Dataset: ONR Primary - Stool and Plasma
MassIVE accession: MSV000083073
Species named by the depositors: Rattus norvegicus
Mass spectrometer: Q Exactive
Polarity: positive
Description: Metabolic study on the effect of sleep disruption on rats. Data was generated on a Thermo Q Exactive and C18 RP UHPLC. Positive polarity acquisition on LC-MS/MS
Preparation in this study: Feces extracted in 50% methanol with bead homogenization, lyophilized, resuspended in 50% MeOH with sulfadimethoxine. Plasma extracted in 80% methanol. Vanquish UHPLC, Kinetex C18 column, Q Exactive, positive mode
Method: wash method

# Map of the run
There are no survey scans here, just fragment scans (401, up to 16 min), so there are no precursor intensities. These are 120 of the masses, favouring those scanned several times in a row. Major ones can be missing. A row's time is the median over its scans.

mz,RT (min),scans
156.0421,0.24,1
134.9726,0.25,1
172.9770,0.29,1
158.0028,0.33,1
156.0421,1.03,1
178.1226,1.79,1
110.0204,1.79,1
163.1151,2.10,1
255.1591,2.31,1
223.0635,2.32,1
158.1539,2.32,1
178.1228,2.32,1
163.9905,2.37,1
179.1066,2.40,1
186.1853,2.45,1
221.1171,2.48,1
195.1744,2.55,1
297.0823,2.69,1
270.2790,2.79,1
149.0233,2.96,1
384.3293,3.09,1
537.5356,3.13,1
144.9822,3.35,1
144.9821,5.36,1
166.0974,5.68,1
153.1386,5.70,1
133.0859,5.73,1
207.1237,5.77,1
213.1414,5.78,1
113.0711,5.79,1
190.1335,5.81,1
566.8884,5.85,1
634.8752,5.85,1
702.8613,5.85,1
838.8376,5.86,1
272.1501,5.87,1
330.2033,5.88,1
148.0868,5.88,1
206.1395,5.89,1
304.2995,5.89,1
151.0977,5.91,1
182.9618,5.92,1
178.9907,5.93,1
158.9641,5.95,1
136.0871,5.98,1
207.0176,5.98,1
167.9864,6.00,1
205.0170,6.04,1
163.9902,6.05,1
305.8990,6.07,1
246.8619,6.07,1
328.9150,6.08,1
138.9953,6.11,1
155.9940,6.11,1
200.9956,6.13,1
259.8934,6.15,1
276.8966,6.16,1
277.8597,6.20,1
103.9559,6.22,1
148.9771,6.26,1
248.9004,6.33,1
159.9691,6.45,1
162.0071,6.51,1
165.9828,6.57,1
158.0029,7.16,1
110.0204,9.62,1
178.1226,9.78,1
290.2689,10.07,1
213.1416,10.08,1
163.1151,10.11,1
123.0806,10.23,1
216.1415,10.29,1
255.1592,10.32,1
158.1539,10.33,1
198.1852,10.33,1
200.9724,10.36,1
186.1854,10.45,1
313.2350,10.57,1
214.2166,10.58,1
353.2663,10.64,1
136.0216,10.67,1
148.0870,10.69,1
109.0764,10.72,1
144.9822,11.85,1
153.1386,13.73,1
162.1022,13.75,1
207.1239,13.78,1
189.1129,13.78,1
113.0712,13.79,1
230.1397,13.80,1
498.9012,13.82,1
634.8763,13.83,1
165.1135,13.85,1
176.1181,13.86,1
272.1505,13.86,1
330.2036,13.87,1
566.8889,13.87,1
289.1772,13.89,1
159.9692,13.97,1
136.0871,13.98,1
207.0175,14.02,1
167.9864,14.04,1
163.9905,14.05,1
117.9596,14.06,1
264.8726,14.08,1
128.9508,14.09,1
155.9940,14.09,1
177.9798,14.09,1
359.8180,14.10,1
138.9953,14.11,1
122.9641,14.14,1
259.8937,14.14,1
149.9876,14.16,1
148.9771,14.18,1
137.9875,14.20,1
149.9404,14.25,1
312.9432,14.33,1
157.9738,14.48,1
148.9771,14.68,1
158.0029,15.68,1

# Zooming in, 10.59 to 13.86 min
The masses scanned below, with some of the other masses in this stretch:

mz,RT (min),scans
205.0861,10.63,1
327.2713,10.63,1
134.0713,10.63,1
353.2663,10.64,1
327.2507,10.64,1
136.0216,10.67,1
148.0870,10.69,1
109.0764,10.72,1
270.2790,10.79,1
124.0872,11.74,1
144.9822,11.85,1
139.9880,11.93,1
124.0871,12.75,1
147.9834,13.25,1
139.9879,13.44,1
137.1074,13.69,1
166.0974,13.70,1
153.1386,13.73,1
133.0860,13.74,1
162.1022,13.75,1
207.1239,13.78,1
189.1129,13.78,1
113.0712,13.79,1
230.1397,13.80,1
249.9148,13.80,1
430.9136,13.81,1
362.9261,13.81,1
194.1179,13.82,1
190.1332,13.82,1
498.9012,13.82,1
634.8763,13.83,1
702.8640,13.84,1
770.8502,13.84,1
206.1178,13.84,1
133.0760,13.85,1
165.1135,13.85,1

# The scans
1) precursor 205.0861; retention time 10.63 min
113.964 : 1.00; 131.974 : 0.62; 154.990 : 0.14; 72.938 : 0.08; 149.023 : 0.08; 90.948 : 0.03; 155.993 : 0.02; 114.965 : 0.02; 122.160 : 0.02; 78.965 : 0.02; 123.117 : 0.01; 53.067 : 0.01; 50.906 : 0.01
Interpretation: The ion is C12H13O3+. A better scan would help confirm this. Much of the strong signal is not assigned to this ion.

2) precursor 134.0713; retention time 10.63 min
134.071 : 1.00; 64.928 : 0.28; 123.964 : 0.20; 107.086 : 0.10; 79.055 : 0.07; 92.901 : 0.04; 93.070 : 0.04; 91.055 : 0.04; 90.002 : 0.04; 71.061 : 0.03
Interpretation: The ion is C7H8N3+. A better scan would help confirm this.

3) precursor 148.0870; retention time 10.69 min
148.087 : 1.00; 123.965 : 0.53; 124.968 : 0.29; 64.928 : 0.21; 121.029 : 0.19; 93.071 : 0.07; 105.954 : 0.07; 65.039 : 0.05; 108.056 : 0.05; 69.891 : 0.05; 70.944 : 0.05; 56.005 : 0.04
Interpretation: Best ion formula, uncertain: C8H10N3+. A better scan would help confirm this. Much of the strong signal is not assigned to this ion.

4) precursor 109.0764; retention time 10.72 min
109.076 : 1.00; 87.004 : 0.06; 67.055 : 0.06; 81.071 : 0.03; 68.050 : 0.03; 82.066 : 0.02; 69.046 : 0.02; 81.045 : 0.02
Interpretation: The ion is C6H9N2+.
Peak assignments:
- 67.055 = C5H7+ (loss of CH2N2)
- 68.050 = C4H6N+ (loss of C2H3N)
- 69.046 = C3H5N2+ (loss of C3H4)
- 81.045 = C4H5N2+ (loss of C2H4)
- 82.066 = C5H8N+ (loss of HCN)
- 109.076 = C6H9N2+ (precursor)

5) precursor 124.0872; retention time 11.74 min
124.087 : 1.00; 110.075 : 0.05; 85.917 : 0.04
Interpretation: Best ion formula, uncertain: C6H10N3+. A better scan would help confirm this.

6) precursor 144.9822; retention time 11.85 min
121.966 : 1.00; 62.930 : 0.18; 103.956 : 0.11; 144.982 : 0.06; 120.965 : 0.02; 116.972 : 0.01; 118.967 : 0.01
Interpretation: Reads as inorganic or metal-containing ion.

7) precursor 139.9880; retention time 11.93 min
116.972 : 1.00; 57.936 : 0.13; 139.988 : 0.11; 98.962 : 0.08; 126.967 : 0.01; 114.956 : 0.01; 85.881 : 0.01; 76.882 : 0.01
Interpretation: Reads as inorganic or metal-containing ion.

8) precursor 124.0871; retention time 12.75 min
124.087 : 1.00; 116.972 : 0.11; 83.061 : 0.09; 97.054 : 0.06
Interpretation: Best ion formula, uncertain: C6H10N3+.

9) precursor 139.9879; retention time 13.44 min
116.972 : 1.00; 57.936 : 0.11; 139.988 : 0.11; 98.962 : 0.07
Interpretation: Reads as inorganic or metal-containing ion.

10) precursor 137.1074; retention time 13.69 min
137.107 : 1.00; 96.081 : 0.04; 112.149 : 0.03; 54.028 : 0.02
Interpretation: The ion is C8H13N2+.

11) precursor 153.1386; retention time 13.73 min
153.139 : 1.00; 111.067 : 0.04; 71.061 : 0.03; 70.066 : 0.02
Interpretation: The ion is C9H17N2+.
Peak assignments:
- 70.066 = C4H8N+ (loss of C5H9N)
- 71.061 = C3H7N2+ (loss of C6H10)
- 153.139 = C9H17N2+ (precursor)

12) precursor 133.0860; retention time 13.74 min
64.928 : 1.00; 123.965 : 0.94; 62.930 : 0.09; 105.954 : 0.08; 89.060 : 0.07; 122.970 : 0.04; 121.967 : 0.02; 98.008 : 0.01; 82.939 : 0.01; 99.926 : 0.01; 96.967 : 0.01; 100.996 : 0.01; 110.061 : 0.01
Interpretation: Ion C6H13O3+, likely [M+H]+ of C6H12O3; structure open. Much of the strong signal is not assigned to this ion.

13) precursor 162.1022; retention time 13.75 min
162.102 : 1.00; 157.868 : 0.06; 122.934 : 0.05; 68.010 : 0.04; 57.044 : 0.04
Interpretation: Best ion formula, uncertain: C9H12N3+. A better scan would help confirm this.

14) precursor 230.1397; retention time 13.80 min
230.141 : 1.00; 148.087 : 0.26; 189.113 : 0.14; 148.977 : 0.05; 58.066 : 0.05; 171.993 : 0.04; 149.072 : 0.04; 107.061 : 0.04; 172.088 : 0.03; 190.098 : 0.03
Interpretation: Best ion formula, uncertain: C12H16N5+.
Peak assignments:
- 58.066 = C3H8N+
- 107.061 = C6H7N2+
- 148.087 = C8H10N3+ (loss of C4H6N2)
- 172.088 = C10H10N3+ (loss of C2H6N2)
- 189.113 = C10H13N4+ (loss of C2H3N)
- 230.141 = C12H16N5+ (precursor)

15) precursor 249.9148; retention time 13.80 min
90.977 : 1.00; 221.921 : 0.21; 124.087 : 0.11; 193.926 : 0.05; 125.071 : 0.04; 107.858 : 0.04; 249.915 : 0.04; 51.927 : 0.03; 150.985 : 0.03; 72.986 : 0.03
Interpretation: Reads as inorganic or metal-containing ion.

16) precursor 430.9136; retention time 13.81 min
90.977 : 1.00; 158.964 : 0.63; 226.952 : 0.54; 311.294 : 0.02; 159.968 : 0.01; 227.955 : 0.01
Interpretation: Reads as salt cluster ion.

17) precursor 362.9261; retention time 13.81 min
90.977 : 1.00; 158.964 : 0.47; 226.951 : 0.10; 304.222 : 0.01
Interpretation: Reads as salt cluster ion.

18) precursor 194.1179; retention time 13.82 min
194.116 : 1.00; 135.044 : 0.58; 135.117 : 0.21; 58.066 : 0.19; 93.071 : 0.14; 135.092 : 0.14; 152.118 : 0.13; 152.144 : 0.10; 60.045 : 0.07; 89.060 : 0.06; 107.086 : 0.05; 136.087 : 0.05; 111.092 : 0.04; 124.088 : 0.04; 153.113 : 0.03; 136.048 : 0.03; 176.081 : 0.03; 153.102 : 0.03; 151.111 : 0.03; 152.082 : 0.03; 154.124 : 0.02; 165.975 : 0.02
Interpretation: Neutral losses: C3H9N to 135.044.

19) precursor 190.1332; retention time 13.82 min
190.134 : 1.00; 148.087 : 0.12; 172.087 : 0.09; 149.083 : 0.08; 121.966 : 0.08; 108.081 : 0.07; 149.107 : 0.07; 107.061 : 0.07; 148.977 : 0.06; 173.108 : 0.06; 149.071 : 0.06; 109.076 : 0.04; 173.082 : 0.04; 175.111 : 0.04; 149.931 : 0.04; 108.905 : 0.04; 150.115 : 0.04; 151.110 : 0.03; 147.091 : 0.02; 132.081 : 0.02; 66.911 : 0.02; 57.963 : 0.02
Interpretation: Best ion formula, uncertain: C11H16N3+.
Peak assignments:
- 107.061 = C6H7N2+ (loss of C5H9N)
- 108.081 = C7H10N+ (loss of C4H6N2)
- 109.076 = C6H9N2+ (loss of C5H7N)
- 132.081 = C9H10N+ (loss of C2H6N2)
- 147.091 = C9H11N2+ (loss of C2H5N)
- 148.087 = C8H10N3+ (loss of C3H6)
- 149.107 = C9H13N2+ (loss of C2H3N)
- 150.115 = C9H14N2+•
- 151.110 = C8H13N3+•
- 173.108 = C11H13N2+ (loss of NH3)
- 175.111 = C10H13N3+•
- 190.134 = C11H16N3+ (precursor)

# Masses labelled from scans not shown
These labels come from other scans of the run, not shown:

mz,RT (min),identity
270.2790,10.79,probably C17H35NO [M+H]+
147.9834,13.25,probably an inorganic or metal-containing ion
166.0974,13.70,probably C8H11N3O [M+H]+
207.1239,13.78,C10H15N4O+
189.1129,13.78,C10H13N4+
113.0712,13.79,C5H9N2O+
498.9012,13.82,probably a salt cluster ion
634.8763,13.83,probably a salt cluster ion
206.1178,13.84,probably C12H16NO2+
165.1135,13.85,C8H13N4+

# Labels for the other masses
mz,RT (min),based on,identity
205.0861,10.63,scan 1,probably C12H13O3+ (the spectrum may be mixed)
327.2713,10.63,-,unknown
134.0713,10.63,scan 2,probably C7H8N3+
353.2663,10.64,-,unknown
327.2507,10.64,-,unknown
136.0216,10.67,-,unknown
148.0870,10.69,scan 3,tentatively C8H10N3+ (the spectrum may be mixed)
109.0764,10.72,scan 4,C6H9N2+
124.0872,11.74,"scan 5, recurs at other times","tentatively C6H10N3+ (perhaps background, or a peak's tail)"
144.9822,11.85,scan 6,probably an inorganic or metal-containing ion
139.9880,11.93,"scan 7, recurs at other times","probably an inorganic or metal-containing ion (perhaps background, or a peak's tail)"
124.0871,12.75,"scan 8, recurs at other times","tentatively C6H10N3+ (perhaps background, or a peak's tail)"
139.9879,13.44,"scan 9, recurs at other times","probably an inorganic or metal-containing ion (perhaps background, or a peak's tail)"
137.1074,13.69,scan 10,probably C8H13N2+
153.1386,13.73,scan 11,C9H17N2+
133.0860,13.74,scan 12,probably C6H12O3 [M+H]+ (the spectrum may be mixed)
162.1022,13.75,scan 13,tentatively C9H12N3+
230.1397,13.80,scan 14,tentatively C12H16N5+
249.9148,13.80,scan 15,probably an inorganic or metal-containing ion
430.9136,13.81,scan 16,probably a salt cluster ion
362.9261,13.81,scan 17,probably a salt cluster ion
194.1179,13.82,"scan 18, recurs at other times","unknown (perhaps background, or a peak's tail)"
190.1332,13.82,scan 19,tentatively C11H16N3+
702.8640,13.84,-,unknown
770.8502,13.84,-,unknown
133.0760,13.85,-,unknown